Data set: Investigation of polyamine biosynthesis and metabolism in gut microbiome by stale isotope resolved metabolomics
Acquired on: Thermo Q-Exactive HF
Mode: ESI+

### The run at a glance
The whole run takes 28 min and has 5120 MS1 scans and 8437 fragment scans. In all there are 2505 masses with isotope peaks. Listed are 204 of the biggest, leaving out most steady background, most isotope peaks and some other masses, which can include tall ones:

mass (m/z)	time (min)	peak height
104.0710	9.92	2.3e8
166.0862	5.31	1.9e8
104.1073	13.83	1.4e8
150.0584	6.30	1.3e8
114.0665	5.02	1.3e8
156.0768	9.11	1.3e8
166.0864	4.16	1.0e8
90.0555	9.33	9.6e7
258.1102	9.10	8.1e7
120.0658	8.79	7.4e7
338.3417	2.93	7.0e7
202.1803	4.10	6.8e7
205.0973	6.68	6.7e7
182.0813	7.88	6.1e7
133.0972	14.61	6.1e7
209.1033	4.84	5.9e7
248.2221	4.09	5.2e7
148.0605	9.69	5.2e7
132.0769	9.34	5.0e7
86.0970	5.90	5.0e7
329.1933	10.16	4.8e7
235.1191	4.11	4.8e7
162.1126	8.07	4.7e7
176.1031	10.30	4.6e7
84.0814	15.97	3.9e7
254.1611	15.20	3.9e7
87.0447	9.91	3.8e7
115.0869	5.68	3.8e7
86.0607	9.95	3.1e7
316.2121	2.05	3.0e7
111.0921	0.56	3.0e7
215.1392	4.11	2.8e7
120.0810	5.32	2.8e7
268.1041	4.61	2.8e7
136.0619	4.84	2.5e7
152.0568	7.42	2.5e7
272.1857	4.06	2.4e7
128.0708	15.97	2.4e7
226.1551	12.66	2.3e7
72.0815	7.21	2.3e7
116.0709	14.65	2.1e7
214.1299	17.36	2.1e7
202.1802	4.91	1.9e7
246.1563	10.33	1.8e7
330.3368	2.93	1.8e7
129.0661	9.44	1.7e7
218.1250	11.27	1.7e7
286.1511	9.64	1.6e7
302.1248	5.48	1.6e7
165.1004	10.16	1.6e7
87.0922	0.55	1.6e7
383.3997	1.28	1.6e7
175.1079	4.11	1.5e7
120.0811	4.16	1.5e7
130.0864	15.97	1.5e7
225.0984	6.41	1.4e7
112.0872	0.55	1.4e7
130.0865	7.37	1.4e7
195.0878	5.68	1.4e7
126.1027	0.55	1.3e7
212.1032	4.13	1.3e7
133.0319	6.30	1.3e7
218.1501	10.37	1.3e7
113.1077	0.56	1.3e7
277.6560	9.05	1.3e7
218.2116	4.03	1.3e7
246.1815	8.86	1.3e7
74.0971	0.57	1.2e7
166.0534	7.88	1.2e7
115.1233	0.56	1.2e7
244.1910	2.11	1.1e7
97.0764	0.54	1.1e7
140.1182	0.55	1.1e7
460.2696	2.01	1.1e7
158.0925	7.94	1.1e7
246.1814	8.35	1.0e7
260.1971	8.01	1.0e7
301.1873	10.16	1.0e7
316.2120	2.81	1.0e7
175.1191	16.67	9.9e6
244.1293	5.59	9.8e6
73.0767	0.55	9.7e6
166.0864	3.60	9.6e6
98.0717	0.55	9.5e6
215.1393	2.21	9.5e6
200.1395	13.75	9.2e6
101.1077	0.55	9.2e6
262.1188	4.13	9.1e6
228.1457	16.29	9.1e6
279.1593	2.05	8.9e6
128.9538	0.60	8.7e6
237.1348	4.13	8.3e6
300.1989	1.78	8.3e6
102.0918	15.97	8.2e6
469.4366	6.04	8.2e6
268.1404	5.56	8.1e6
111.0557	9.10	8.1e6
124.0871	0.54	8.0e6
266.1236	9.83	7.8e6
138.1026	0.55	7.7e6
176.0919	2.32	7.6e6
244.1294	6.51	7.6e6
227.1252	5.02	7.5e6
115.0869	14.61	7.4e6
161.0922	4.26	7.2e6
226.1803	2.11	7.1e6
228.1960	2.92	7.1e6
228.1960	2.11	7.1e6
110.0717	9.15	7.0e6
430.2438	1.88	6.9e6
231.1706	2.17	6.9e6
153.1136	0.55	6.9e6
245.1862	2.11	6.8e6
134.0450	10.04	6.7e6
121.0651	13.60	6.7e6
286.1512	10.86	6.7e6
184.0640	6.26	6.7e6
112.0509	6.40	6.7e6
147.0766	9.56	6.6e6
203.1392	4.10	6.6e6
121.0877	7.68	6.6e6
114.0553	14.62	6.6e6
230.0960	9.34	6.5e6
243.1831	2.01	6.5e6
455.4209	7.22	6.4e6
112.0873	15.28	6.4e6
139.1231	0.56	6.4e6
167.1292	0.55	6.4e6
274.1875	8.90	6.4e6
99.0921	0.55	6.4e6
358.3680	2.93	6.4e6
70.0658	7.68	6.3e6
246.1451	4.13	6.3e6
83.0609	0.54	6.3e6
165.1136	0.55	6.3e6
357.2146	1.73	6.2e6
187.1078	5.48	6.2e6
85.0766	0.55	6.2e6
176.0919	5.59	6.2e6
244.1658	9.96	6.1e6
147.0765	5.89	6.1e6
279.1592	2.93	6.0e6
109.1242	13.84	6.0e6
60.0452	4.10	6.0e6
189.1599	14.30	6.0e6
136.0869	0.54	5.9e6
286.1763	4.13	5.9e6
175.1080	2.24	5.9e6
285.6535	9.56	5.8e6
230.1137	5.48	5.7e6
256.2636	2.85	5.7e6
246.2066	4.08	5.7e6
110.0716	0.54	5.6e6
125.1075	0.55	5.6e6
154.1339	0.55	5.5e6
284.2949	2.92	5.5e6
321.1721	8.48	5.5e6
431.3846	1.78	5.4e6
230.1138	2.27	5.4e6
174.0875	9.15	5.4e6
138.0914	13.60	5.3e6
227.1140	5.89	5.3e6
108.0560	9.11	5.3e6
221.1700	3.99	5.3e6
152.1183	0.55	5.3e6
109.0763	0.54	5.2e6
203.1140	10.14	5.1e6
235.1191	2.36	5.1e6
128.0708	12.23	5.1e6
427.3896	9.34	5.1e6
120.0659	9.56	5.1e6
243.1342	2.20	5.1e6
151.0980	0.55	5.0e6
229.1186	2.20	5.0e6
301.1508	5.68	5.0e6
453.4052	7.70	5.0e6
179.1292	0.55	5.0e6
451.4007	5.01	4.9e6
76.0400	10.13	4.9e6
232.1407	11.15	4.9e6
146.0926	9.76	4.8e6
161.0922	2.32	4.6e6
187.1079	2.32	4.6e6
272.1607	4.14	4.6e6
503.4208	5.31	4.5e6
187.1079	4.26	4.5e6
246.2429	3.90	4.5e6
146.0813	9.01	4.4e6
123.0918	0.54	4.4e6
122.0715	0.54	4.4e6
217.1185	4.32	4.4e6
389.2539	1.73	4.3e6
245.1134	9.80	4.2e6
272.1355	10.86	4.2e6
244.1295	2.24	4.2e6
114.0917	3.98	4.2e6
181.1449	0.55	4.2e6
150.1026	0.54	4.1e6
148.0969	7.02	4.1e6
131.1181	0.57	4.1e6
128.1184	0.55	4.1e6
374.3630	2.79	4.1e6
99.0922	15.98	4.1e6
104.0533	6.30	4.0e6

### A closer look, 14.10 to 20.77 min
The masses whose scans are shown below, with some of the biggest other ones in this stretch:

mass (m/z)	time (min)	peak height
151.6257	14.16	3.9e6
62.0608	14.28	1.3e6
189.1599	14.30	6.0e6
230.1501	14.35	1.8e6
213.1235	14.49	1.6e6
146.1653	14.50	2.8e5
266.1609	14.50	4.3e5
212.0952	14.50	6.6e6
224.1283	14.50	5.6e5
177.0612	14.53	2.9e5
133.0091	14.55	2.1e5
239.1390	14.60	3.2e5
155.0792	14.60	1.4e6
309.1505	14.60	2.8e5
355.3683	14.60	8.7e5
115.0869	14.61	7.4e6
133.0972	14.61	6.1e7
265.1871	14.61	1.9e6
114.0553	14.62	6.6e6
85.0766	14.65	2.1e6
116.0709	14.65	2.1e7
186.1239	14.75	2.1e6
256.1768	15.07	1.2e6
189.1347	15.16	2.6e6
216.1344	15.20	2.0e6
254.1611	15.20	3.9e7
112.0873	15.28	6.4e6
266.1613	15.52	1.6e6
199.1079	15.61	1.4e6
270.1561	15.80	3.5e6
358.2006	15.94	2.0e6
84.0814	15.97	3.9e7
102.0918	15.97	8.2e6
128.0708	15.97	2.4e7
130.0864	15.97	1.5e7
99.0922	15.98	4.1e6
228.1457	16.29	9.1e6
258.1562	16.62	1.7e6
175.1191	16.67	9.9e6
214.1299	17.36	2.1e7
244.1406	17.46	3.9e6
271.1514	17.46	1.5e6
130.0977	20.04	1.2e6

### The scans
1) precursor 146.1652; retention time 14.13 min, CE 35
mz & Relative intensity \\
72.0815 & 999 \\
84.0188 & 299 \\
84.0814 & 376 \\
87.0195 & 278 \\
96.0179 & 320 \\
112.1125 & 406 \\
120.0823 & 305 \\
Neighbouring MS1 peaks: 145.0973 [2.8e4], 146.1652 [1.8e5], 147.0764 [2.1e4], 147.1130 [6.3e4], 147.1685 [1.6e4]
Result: [M+H]+ of C7H19N3; best candidate, uncertain: spermidine, NCCCCNCCCN. Much of the strong signal is not assigned to this ion.

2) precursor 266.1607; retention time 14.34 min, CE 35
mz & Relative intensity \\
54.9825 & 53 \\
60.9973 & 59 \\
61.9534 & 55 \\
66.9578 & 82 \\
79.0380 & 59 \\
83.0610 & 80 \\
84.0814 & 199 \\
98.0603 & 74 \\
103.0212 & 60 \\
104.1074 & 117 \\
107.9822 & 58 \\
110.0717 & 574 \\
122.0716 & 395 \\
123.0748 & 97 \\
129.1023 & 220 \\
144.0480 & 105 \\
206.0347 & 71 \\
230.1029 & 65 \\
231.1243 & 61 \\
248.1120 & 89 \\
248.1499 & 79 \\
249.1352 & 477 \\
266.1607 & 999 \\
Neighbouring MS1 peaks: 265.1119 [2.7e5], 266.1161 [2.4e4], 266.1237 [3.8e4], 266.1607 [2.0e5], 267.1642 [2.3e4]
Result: Likely formula C12H19N5O2 ([M+H]+, ion C12H20N5O2+). Estimated probability 0.71. Likely class: Carboxylic acids and derivatives. A better scan would help confirm this.
Ranked candidates for C12H19N5O2 [M+H]+:
  NCCCCC1NC(=O)C(Cc2cnc[nH]2)NC1=O (in silico) 0.14
  something else 0.86
Annotated peaks:
  83.0610 = C4H7N2+ (loss of C8H13N3O2)
  84.0814 = C5H10N+ (loss of C7H10N4O2)
  98.0603 = C5H8NO+ (loss of C7H12N4O)
  104.1074 = C5H14NO+ (loss of C7H6N4O)
  110.0717 = C5H8N3+ (loss of C7H12N2O2)
  122.0716 = C6H8N3+ (loss of C6H12N2O2)
  129.1023 = C6H13N2O+ (loss of C6H7N3O)
  231.1243 = C12H15N4O+ (loss of H2O + NH3)
  249.1352 = C12H17N4O2+ (loss of NH3)
  266.1607 = precursor

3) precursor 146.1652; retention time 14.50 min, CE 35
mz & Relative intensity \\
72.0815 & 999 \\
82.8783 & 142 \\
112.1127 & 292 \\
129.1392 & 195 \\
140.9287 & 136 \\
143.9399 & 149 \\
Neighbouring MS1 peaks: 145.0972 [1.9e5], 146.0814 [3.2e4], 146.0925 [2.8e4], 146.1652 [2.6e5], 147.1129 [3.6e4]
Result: Likely spermidine, NCCCCNCCCN (C7H19N3, [M+H]+). Estimated probability 0.88. Likely class: Organonitrogen compounds.
Ranked candidates for C7H19N3 [M+H]+:
  spermidine, NCCCCNCCCN 0.88
  something else 0.12
Annotated peaks:
  72.0815 = C4H10N+ (loss of C3H10N2)
  129.1392 = C7H17N2+ (loss of NH3)

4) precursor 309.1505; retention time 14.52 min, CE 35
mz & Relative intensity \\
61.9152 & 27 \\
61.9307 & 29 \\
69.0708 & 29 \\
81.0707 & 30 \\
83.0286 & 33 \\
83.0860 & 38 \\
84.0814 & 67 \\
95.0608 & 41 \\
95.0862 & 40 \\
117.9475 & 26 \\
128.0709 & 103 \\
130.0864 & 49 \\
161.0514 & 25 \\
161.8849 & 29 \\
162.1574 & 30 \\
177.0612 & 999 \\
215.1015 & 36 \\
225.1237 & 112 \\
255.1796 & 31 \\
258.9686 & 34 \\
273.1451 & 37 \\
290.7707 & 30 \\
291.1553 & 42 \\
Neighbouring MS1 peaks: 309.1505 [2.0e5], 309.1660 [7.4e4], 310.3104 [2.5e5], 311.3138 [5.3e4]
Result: Fragments with one fitting formula: 84.0814 C5H10N+.

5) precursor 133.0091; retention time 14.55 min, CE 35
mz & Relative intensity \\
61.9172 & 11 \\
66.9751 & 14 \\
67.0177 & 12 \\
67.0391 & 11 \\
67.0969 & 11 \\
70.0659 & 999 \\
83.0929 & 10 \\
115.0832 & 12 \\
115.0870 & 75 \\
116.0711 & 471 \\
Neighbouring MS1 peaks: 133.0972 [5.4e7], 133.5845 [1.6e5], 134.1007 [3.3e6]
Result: Not annotated. The spectrum may be mixed.

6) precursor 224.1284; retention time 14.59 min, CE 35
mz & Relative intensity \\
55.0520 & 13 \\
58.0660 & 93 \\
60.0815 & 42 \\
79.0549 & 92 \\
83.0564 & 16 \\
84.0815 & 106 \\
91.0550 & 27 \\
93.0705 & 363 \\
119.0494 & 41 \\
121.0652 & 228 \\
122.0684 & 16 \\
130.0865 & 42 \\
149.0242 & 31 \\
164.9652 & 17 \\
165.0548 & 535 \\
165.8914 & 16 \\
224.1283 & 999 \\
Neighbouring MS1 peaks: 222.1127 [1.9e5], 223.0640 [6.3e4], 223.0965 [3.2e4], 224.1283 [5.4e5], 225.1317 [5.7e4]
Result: Composition C12H18NO3+; not identified further. Estimated probability 1.00.
Annotated peaks:
  58.0660 = C3H8N+ (loss of C9H10O3)
  60.0815 = C3H10N+ (loss of C9H8O3)
  79.0549 = C6H7+ (loss of C6H11NO3)
  84.0815 = C5H10N+ (loss of C7H8O3)
  91.0550 = C7H7+ (loss of C5H11NO3)
  93.0705 = C7H9+ (loss of C5H9NO3)
  119.0494 = C8H7O+ (loss of C4H11NO2)
  121.0652 = C8H9O+ (loss of C4H9NO2)
  130.0865 = C6H12NO2+ (loss of C6H6O)
  165.0548 = C9H9O3+ (loss of C3H9N)
  224.1283 = precursor

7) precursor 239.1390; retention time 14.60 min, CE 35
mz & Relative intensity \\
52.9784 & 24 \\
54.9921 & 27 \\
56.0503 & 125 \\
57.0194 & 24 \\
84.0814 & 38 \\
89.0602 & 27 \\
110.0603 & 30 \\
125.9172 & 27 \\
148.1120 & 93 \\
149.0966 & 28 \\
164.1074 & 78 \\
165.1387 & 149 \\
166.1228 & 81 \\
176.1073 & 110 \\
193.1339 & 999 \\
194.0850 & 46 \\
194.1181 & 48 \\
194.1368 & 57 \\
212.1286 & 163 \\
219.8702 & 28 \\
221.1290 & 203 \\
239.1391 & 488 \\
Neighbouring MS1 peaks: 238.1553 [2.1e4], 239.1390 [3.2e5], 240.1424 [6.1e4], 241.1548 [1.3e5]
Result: Composition C12H19N2O3+; not identified further. Estimated probability 0.98. Likely class: Carboxylic acids and derivatives.
Annotated peaks:
  56.0503 = C3H6N+ (loss of C9H13NO3)
  148.1120 = C10H14N+ (loss of C2H5NO3)
  164.1074 = C10H14NO+ (loss of C2H5NO2)
  165.1387 = C10H17N2+ (loss of C2H2O3)
  166.1228 = C10H16NO+ (loss of C2H3NO2)
  176.1073 = C11H14NO+ (loss of CH5NO2)
  193.1339 = C11H17N2O+ (loss of CH2O2)
  194.1181 = C11H16NO2+ (loss of CH3NO)
  212.1286 = C11H18NO3+ (loss of HCN)
  221.1290 = C12H17N2O2+ (loss of H2O)
  239.1391 = precursor

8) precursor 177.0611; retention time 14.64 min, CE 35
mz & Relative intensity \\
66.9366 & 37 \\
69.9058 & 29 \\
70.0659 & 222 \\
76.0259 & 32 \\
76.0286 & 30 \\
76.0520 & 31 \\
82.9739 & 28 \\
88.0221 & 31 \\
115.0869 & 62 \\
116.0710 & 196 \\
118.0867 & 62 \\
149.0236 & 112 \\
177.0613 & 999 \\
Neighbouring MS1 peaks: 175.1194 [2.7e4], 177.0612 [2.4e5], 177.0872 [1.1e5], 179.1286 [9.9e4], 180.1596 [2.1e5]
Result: No annotation.

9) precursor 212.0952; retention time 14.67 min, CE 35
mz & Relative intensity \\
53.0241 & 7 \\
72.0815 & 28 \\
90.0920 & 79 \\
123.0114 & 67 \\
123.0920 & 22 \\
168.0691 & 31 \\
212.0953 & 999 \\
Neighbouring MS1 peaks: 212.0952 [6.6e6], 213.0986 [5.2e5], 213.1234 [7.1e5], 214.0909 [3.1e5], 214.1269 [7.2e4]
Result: Composition C7H18NO4S+; not identified further. Estimated probability 1.00. Likely class: Organic sulfonic acids and derivatives.
Annotated peaks:
  72.0815 = C4H10N+ (loss of C3H8O4S)
  90.0920 = C4H12NO+ (loss of C3H6O3S)
  123.0114 = C3H7O3S+ (loss of C4H11NO)
  168.0691 = C5H14NO3S+ (loss of C2H4O)
  212.0953 = precursor

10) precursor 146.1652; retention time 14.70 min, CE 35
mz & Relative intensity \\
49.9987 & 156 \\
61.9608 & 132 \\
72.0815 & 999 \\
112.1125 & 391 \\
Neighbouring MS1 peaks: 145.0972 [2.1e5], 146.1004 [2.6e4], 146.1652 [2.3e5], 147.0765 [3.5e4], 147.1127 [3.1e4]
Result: Likely formula C7H19N3 ([M+H]+, ion C7H20N3+). Estimated probability 0.92. Likely class: Organonitrogen compounds.
Annotated peaks:
  72.0815 = C4H10N+ (loss of C3H10N2)

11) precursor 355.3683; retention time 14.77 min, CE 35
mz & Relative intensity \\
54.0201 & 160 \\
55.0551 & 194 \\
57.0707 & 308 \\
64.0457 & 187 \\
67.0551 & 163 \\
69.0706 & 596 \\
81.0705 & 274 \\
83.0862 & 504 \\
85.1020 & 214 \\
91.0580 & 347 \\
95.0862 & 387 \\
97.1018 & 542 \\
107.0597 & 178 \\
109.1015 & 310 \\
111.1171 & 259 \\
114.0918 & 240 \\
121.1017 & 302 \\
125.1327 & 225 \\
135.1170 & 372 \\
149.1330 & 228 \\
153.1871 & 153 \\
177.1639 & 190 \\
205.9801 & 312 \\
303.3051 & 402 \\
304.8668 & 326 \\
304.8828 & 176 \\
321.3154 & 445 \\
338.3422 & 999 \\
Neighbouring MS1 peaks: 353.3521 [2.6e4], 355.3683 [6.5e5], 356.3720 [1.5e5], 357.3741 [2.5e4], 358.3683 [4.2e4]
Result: A weak lead: FA 22:1 amide, C22H43NO, [M+NH4]+. Estimated probability 0.81.
Annotated peaks:
  55.0551 = C4H7+
  57.0707 = C4H9+
  67.0551 = C5H7+
  69.0706 = C5H9+
  81.0705 = C6H9+
  83.0862 = C6H11+
  85.1020 = C6H13+
  95.0862 = C7H11+
  97.1018 = C7H13+
  109.1015 = C8H13+
  111.1171 = C8H15+
  114.0918 = C6H12NO+
  121.1017 = C9H13+
  125.1327 = C9H17+
  135.1170 = C10H15+
  149.1330 = C11H17+
  177.1639 = C13H21+
  338.3422 = C22H44NO+ (loss of NH3)

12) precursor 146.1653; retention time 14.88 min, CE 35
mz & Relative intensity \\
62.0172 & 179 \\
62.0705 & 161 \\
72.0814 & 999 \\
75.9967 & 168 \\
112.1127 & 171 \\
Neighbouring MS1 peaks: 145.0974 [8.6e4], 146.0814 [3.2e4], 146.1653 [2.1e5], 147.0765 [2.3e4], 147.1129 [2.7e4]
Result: Likely formula C7H19N3 ([M+H]+, ion C7H20N3+). Estimated probability 0.87. Likely class: Organonitrogen compounds.
Annotated peaks:
  72.0814 = C4H10N+ (loss of C3H10N2)

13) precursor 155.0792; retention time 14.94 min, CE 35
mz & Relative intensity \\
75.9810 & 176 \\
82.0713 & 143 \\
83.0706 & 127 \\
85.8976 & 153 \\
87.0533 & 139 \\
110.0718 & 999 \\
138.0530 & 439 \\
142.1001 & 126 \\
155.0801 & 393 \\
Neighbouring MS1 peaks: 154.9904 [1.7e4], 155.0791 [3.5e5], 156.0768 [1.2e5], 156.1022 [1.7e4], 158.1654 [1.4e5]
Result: Composition C5H12N2NaO2+; not identified further. A better scan would help confirm this.

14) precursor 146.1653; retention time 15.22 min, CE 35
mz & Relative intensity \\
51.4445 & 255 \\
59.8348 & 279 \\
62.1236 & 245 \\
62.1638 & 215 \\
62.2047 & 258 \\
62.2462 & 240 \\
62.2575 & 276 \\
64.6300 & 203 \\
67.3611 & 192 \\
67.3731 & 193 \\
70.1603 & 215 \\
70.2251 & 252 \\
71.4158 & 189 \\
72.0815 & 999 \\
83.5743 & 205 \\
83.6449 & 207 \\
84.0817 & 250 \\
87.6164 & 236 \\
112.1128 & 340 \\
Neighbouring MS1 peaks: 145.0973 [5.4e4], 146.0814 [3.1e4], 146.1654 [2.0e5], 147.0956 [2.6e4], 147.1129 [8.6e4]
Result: Likely spermidine, NCCCCNCCCN or a close isomer (C7H19N3, [M+H]+). Much of the strong signal is not assigned to this ion.

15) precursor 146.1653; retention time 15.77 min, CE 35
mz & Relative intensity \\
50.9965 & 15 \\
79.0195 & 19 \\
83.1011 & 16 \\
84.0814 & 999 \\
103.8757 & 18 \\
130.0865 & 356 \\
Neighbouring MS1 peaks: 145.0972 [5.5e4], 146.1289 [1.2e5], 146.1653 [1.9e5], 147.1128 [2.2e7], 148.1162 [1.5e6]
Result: Likely formula C7H19N3 ([M+H]+, ion C7H20N3+). Much of the strong signal is not assigned to this ion.

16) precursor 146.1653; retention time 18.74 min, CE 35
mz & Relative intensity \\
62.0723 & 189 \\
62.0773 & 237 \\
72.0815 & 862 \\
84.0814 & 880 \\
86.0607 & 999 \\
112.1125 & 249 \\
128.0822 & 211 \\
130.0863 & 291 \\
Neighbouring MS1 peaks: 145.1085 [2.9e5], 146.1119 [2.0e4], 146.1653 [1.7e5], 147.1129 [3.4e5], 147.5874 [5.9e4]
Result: [M+H]+ of C7H19N3; best candidate, uncertain: spermidine, NCCCCNCCCN. Much of the strong signal is not assigned to this ion.

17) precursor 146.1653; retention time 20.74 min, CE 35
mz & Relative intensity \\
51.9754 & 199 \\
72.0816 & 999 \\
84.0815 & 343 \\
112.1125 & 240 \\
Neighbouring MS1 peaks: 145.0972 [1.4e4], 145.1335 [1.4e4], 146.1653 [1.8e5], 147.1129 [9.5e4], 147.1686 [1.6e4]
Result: Likely formula C7H19N3 ([M+H]+, ion C7H20N3+). Estimated probability 0.97. Likely class: Organonitrogen compounds.
Annotated peaks:
  72.0816 = C4H10N+ (loss of C3H10N2)

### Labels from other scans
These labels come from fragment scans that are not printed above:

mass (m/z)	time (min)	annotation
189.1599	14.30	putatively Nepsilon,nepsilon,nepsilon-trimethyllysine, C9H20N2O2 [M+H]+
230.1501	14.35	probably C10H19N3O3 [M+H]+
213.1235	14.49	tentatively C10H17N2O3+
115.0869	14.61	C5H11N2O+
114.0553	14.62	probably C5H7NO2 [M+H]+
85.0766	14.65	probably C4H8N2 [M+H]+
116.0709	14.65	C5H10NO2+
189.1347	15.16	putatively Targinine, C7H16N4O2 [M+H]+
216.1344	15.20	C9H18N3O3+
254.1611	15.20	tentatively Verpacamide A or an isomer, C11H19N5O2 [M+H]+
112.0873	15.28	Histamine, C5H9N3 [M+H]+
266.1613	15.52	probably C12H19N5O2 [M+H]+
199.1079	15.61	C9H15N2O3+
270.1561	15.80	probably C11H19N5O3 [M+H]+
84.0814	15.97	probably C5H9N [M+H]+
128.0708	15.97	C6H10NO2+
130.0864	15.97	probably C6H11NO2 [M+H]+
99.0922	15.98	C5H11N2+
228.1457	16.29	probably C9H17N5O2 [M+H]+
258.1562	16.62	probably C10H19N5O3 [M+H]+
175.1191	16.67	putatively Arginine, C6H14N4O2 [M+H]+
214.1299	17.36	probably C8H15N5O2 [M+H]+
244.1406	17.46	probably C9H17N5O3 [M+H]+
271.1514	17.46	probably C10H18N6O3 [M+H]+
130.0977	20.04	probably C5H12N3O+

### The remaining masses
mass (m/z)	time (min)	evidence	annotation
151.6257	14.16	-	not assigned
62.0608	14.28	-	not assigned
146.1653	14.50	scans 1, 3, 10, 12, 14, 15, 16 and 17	likely spermidine, C7H19N3 [M+H]+
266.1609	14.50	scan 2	probably C12H19N5O2 [M+H]+
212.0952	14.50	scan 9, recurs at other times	C7H18NO4S+ (perhaps background, or a peak's tail)
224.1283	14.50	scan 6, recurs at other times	C12H18NO3+ (perhaps background, or a peak's tail)
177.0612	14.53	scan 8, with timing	probably [M+2Na-H]+ of the molecule that gives 155.0792 (C5H12N2O2)
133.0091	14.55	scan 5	not assigned
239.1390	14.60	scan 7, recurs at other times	C12H19N2O3+ (perhaps background, or a peak's tail)
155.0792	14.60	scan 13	probably C5H12N2NaO2+, which with 133.0972, 177.0612 and 265.1871 fits [M+Na]+ of C5H12N2O2
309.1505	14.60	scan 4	not assigned
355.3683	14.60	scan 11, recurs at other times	tentatively FA 22:1 amide, C22H43NO [M+NH4]+, usually a lab contaminant (perhaps background, or a peak's tail)
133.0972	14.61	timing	probably [M+H]+ of the molecule that gives 155.0792 (C5H12N2O2)
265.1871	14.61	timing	probably [2M+H]+ of the molecule that gives 155.0792 (C5H12N2O2)
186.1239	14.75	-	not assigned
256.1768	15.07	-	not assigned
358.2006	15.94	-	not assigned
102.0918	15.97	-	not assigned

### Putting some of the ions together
- At 14.60 min, 4 masses probably come from one molecule, C5H12N2O2: 155.0792 [M+Na]+, 133.0972 [M+H]+, 177.0612 [M+2Na-H]+ and 265.1871 [2M+H]+.